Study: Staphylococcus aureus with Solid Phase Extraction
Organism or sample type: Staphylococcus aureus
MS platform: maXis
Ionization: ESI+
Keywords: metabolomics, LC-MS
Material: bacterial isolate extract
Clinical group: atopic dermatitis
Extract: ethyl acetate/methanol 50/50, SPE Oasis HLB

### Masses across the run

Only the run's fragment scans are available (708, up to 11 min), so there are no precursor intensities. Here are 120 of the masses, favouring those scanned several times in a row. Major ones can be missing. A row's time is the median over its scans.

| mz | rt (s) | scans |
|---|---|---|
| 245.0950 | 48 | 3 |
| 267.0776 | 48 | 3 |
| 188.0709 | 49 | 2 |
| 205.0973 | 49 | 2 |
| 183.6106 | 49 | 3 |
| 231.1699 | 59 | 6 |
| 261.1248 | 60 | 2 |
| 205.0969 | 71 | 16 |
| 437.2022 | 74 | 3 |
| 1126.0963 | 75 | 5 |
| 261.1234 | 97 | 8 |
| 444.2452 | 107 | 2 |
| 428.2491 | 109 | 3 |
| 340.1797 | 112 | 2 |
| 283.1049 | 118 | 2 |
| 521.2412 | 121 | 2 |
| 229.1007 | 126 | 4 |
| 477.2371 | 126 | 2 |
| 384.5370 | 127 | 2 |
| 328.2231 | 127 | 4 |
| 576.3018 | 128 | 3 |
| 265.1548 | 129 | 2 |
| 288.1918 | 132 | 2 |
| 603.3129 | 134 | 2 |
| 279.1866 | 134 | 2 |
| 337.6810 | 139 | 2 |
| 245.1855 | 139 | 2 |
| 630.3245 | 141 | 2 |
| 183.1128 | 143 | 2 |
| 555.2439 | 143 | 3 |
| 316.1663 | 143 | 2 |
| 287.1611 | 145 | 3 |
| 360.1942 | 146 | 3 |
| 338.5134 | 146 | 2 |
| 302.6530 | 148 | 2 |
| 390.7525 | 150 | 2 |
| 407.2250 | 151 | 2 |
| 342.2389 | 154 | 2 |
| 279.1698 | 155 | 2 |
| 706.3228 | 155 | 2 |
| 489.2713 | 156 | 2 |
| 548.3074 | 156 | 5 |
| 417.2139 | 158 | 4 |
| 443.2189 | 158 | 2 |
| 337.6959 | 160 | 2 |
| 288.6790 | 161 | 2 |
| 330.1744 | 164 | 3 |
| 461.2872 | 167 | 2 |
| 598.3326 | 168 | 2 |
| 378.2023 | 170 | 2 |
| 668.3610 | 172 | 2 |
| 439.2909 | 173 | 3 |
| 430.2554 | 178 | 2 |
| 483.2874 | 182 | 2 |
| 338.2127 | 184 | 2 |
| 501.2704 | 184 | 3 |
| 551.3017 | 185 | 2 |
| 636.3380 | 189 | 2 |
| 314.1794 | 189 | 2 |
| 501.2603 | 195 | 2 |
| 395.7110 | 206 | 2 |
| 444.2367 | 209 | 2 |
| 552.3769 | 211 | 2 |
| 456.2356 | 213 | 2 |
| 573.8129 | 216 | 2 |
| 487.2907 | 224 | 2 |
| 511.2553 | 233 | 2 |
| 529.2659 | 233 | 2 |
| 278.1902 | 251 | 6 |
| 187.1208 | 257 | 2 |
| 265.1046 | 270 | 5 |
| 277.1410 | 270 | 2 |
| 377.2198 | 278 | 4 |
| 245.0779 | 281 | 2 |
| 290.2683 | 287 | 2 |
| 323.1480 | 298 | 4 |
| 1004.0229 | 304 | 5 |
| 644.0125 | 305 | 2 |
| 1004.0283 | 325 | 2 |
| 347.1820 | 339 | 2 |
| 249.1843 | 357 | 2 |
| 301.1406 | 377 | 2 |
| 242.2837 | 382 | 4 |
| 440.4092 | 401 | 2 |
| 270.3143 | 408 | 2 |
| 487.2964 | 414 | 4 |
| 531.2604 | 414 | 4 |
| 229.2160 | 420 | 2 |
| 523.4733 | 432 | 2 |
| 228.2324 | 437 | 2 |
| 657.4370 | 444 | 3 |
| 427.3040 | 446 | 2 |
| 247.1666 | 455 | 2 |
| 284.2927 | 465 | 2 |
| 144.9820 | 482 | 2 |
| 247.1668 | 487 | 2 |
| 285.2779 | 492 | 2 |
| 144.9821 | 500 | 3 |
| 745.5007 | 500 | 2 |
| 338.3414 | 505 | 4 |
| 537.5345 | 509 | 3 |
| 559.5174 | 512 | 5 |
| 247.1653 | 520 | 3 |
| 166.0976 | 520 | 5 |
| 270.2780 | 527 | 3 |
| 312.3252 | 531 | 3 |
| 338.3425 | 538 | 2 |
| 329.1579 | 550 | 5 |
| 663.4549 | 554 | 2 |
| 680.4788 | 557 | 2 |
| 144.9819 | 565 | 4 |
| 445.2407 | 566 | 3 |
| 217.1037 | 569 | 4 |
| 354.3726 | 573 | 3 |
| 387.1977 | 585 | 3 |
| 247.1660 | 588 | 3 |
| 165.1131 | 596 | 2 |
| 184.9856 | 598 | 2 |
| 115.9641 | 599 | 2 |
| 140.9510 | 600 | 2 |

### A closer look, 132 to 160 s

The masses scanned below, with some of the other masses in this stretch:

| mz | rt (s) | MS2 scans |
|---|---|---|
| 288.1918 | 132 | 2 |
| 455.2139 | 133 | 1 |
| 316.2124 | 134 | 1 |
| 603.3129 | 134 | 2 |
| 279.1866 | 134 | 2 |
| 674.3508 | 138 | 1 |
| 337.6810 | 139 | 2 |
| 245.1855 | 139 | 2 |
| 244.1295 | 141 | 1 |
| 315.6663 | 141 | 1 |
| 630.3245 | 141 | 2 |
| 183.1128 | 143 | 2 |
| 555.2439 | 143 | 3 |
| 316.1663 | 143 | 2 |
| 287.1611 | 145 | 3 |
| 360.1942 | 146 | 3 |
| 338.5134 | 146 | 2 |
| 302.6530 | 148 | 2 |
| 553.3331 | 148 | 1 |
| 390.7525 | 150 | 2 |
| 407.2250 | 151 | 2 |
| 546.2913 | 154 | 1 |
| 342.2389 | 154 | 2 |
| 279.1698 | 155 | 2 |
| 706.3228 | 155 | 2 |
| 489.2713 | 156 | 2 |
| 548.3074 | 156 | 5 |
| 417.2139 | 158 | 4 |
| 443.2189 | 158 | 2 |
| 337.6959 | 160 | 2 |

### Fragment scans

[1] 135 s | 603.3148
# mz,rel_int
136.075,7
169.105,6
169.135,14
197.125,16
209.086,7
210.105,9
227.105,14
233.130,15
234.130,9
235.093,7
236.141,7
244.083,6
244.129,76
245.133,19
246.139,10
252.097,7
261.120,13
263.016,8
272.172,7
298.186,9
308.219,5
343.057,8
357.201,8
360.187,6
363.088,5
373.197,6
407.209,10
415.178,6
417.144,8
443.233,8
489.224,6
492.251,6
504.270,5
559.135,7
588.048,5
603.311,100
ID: Tentative composition C29H43N6O8+. Confidence 0.58.
Peak assignments:
  m/z 603.311 precursor
  m/z 504.270 C26H38N3O7+ (C3H5N3O lost)
  m/z 492.251 C28H34N3O5+
  m/z 417.144 C19H21N4O7+
  m/z 343.057 C16H11N2O7+
  m/z 272.172 C11H22N5O3+
  m/z 252.097 C11H14N3O4+
  m/z 244.129 C10H18N3O4+
  m/z 236.141 C17H18N+
  m/z 233.130 C18H17+
  m/z 209.086 C5H13N4O5+
  m/z 197.125 C5H17N4O4+
  m/z 136.075 C8H10NO+
Candidates for C29H42N6O8 [M+H]+, with the chance of each:
  CC(C)C(N)C(=O)N1CCCC1C(=O)NC(Cc1ccc(O)cc1)C(=O)N1CCCC1C(=O)NC(CCC(N)=O)C(=O)O 0.35
  not listed 0.65

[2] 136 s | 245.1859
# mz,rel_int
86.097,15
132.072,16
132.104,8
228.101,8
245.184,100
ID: Tentative composition C12H25N2O3+.

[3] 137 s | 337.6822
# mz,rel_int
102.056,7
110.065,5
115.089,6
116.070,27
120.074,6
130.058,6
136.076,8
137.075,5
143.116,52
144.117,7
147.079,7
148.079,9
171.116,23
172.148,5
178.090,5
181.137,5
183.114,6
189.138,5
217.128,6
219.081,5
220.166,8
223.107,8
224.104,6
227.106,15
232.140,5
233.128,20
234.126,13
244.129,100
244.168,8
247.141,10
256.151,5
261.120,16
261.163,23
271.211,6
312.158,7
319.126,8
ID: Low-mass fragments fit 116.070 C5H10NO2+, 102.056 C4H8NO2+.

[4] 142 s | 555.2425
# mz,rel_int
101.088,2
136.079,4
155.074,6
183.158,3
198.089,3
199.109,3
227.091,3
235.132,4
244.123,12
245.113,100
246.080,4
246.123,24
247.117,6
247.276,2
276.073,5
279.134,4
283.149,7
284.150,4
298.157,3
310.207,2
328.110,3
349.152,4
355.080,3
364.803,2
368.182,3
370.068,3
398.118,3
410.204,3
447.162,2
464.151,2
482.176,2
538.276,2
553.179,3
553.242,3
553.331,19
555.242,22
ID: Likely formula C28H34N4O8 ([M+H]+, ion C28H35N4O8+). A better scan would help confirm this. Confidence 0.91.
Peak assignments:
  m/z 555.242 precursor
  m/z 246.123 C13H16N3O2+
  m/z 245.113 C10H17N2O5+
  m/z 235.132 C14H19O3+
Candidates for C28H34N4O8 [M+H]+, with the chance of each:
  NC(Cc1ccccc1)C(=O)NC(Cc1ccc(O)cc1)C(=O)N1CCCC1C(=O)NC(CCC(=O)O)C(=O)O (in silico) 0.18
  not listed 0.82

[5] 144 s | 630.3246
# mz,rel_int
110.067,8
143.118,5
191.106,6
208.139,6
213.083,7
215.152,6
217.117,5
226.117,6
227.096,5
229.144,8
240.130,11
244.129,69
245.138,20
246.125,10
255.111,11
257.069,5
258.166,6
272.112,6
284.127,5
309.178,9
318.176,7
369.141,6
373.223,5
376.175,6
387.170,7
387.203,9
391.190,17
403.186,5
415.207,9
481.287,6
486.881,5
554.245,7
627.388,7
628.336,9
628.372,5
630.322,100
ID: Likely formula C30H43N7O8 ([M+H]+, ion C30H44N7O8+). A better scan would help confirm this. Confidence 0.81.
Peak assignments:
  m/z 630.322 precursor
  m/z 255.111 C15H15N2O2+
  m/z 240.130 C6H18N5O5+
  m/z 226.117 C10H16N3O3+
  m/z 215.152 C14H19N2+
  m/z 213.083 C4H13N4O6+
  m/z 208.139 C6H18N5O3+
  m/z 191.106 C12H15O2+
  m/z 143.118 C7H15N2O+
Candidates for C30H43N7O8 [M+H]+, with the chance of each:
  NCCCCC(NC(=O)C1CCC(=O)N1)C(=O)NC(Cc1ccccc1)C(=O)N1CCCC1C(=O)NC(CCC(N)=O)C(=O)O (in silico) 0.17
  not listed 0.83

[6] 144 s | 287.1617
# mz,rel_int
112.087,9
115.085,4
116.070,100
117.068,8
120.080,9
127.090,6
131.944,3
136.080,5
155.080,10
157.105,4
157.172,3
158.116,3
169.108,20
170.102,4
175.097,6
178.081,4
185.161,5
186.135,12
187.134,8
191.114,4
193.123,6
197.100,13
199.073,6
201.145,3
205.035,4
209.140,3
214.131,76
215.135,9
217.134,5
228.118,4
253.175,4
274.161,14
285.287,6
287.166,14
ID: Tentative composition C13H23N2O5+. A better scan would help confirm this. Confidence 0.61.
Peak assignments:
  m/z 193.123 C12H17O2+ (CH6N2O3 lost)
  m/z 175.097 C8H15O4+
  m/z 155.080 C7H11N2O2+
  m/z 120.080 C8H10N+
  m/z 117.068 C9H9+
  m/z 116.070 C5H10NO2+

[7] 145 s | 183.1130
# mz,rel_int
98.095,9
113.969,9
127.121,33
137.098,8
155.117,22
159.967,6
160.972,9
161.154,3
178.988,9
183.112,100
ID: Likely formula C9H14N2O2 ([M+H]+, ion C9H15N2O2+). Confidence 0.74. Class: Carboxylic acids and derivatives.
Peak assignments:
  m/z 183.112 precursor
  m/z 155.117 C8H15N2O+ (CO lost)
  m/z 127.121 C7H15N2+ (C2O2 lost)
  m/z 98.095 C6H12N+ (C3H3NO2 lost)
Candidates for C9H14N2O2 [M+H]+, with the chance of each:
  CC1(C)CC2C(=O)NCC(=O)N2C1 0.27
  CCC1CC2C(=O)NCC(=O)N2C1 0.12
  1-(2-ethylcyclopropyl)piperazine-2,5-dione, CCC1CC1N1CC(=O)NCC1=O 0.08
  not listed 0.53

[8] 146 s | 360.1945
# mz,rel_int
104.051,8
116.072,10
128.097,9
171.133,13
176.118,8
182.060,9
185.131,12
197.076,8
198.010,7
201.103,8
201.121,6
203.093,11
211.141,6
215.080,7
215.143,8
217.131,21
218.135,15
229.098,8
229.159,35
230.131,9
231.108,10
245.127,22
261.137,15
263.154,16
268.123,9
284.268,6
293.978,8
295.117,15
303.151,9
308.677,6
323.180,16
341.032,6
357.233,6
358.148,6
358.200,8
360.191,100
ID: [M+H]+ of C19H25N3O4; a weak lead is Pro-Phe-Pro, O=C(NC(Cc1ccccc1)C(=O)N1CCCC1C(=O)O)C1CCCN1 or something close to it. A better scan would help confirm this. Confidence 0.60.
Peak assignments:
  m/z 360.191 precursor
  m/z 263.154 C18H19N2+
  m/z 261.137 C18H17N2+
  m/z 245.127 C14H17N2O2+
  m/z 229.159 C16H21O+
  m/z 217.131 C13H17N2O+
  m/z 215.143 C15H19O+
  m/z 215.080 C12H11N2O2+
  m/z 211.141 C11H19N2O2+
  m/z 201.121 C9H17N2O3+
  m/z 201.103 C12H13N2O+
  m/z 185.131 C14H17+
  m/z 182.060 C12H8NO+
  m/z 176.118 C10H14N3+
  m/z 116.072 C5H10NO2+

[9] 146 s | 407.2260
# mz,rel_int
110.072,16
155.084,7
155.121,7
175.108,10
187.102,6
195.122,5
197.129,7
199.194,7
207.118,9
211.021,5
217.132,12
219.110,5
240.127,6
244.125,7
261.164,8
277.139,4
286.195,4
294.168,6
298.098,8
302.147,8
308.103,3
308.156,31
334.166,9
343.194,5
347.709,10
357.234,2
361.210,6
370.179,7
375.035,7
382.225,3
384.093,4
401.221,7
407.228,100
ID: Likely formula C18H32N4O5 ([M+Na]+, ion C18H32N4NaO5+). Confidence 0.89. Class: Polypeptides. This ion alone may not settle the call.
Peak assignments:
  m/z 407.228 precursor
  m/z 286.195 C13H29NNaO4+
  m/z 244.125 C8H19N3NaO4+
  m/z 207.118 C16H15+
  m/z 110.072 C5H8N3+

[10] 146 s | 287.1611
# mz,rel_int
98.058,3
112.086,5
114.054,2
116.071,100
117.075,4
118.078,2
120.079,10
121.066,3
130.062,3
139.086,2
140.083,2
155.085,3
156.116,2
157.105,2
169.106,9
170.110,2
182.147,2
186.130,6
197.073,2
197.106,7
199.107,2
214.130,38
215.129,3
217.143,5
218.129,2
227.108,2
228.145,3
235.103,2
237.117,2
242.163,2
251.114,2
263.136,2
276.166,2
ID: Tentative composition C13H23N2O5+. A better scan would help confirm this. Confidence 0.71.
Peak assignments:
  m/z 217.143 C11H21O4+ (C2H2N2O lost)
  m/z 197.106 C13H13N2+
  m/z 120.079 C8H10N+
  m/z 116.071 C5H10NO2+

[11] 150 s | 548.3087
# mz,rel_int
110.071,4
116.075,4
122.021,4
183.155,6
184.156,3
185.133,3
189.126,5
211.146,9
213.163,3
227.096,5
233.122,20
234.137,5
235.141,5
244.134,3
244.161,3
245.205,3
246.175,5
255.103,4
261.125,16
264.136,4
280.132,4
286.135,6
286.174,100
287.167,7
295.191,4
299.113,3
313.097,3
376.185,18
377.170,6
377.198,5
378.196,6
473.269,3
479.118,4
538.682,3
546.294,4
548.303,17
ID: Likely formula C27H41N5O7 ([M+H]+, ion C27H42N5O7+). Confidence 0.90. Class: Polypeptides. A better scan would help confirm this.
Peak assignments:
  m/z 548.303 precursor
  m/z 378.196 C14H28N5O7+
  m/z 287.167 C12H23N4O4+
  m/z 286.174 C13H24N3O4+
  m/z 280.132 C18H18NO2+
  m/z 234.137 C11H16N5O+
  m/z 233.122 C8H17N4O4+
  m/z 227.096 C5H15N4O6+
  m/z 189.126 C13H17O+
  m/z 110.071 C5H8N3+

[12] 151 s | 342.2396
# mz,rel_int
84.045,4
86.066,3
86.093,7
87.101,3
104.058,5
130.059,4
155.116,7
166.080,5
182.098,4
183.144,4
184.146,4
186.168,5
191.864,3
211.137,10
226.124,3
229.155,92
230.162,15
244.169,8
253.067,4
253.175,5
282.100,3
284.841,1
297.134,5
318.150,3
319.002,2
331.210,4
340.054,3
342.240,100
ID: Likely formula C17H31N3O4 ([M+H]+, ion C17H32N3O4+). Confidence 0.80.
Peak assignments:
  m/z 342.240 precursor
  m/z 244.169 C16H22NO+
  m/z 182.098 C13H12N+
  m/z 166.080 C4H12N3O4+
  m/z 155.116 C8H15N2O+
Candidates for C17H31N3O4 [M+H]+, with the chance of each:
  diprotin A, CCC(C)C(N)C(=O)N1CCCC1C(=O)NC(C(=O)O)C(C)CC 0.20
  CCC(C)C(N)C(=O)N1CCC(C(=O)NC(C(=O)O)C(C)C)CC1 0.08
  not listed 0.72

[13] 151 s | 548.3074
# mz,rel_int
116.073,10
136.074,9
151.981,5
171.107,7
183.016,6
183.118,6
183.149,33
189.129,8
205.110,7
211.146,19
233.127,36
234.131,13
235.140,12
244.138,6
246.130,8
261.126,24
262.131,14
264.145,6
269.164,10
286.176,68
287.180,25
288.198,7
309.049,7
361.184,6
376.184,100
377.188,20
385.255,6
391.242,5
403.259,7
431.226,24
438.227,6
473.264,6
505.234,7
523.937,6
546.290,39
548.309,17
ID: Likely formula C27H41N5O7 ([M+H]+, ion C27H42N5O7+). Confidence 0.89. Class: Polypeptides. A better scan would help confirm this.
Peak assignments:
  m/z 548.309 precursor
  m/z 473.264 C26H37N2O6+ (CH5N3O lost)
  m/z 431.226 C22H31N4O5+
  m/z 403.259 C23H35N2O4+
  m/z 361.184 C18H25N4O4+
  m/z 288.198 C18H26NO2+
  m/z 286.176 C13H24N3O4+
  m/z 269.164 C17H21N2O+
  m/z 261.126 C19H17O+
  m/z 244.138 C9H18N5O3+
  m/z 235.140 C8H19N4O4+
  m/z 233.127 C13H17N2O2+
  m/z 211.146 C16H19+
  m/z 189.129 C13H17O+
  m/z 183.149 C10H19N2O+
  m/z 151.981 C2H2NO7+
  m/z 136.074 C8H10NO+

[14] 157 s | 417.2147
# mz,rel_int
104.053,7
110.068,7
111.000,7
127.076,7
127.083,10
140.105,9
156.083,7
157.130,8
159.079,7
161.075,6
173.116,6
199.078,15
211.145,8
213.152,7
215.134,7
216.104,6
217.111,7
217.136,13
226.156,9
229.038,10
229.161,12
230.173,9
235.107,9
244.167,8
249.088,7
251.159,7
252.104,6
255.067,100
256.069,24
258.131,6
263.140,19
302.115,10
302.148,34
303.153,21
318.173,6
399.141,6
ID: Likely formula C21H28N4O5 ([M+H]+, ion C21H29N4O5+). A better scan would help confirm this. Confidence 0.90.
Peak assignments:
  m/z 302.148 C16H20N3O3+
  m/z 258.131 C12H20NO5+
  m/z 251.159 C10H23N2O5+
  m/z 249.088 C12H13N2O4+
  m/z 235.107 C12H15N2O3+
  m/z 211.145 C11H19N2O2+
  m/z 173.116 C9H17O3+
  m/z 159.079 C11H11O+
  m/z 127.076 C7H11O2+
Candidates for C21H28N4O5 [M+H]+, with the chance of each:
  NCC(=O)N1CCCC1C(=O)NC(Cc1ccccc1)C(=O)N1CCCC1C(=O)O (in silico) 0.13
  not listed 0.87

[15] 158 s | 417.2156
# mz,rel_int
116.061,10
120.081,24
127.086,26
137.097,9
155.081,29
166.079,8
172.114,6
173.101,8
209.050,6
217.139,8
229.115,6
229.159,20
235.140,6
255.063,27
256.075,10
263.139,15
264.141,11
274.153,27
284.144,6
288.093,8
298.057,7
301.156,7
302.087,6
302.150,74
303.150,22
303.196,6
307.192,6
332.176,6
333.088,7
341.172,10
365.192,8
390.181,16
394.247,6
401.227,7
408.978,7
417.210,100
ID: Likely formula C21H28N4O5 ([M+H]+, ion C21H29N4O5+). Confidence 0.86. Class: Polypeptides. A better scan would help confirm this.
Peak assignments:
  m/z 417.210 precursor
  m/z 303.196 C19H27O3+
  m/z 303.150 C20H19N2O+
  m/z 302.150 C16H20N3O3+
  m/z 274.153 C15H20N3O2+
  m/z 256.075 C18H10NO+
  m/z 255.063 C15H11O4+
  m/z 235.140 C8H19N4O4+
  m/z 229.159 C16H21O+
  m/z 229.115 C10H17N2O4+
  m/z 173.101 C6H13N4O2+
  m/z 155.081 C7H11N2O2+
  m/z 137.097 C9H13O+
  m/z 127.086 C6H11N2O+
  m/z 120.081 C8H10N+
Candidates for C21H28N4O5 [M+H]+, with the chance of each:
  NCC(=O)N1CCCC1C(=O)NC(Cc1ccccc1)C(=O)N1CCCC1C(=O)O (in silico) 0.13
  not listed 0.87

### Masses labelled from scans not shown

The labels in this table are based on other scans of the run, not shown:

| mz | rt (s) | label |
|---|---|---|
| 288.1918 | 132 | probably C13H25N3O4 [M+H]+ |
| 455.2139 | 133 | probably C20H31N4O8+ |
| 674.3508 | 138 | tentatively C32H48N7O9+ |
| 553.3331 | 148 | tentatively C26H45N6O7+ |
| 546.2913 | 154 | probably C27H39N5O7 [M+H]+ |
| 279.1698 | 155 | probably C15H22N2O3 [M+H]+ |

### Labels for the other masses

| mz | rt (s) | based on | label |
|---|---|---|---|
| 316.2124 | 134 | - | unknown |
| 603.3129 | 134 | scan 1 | tentatively C29H43N6O8+ |
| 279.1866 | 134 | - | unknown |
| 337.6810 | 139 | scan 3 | unknown |
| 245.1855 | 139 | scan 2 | tentatively C12H25N2O3+ |
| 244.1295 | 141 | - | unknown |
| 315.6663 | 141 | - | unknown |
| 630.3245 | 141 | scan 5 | probably C30H43N7O8 [M+H]+ |
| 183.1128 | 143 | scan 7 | probably C9H14N2O2 [M+H]+ |
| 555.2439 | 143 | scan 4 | probably C28H34N4O8 [M+H]+ |
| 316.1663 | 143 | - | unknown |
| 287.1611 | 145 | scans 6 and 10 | tentatively C13H23N2O5+ |
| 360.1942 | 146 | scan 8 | tentatively Pro-Phe-Pro or an isomer, C19H25N3O4 [M+H]+ |
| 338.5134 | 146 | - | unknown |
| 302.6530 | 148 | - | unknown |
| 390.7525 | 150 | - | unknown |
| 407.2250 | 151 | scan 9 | probably C18H32N4O5 [M+Na]+ |
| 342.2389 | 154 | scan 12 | probably C17H31N3O4 [M+H]+ |
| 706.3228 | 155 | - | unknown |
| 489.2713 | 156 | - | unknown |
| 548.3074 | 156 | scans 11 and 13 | probably C27H41N5O7 [M+H]+ |
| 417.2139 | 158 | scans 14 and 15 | probably C21H28N4O5 [M+H]+ |
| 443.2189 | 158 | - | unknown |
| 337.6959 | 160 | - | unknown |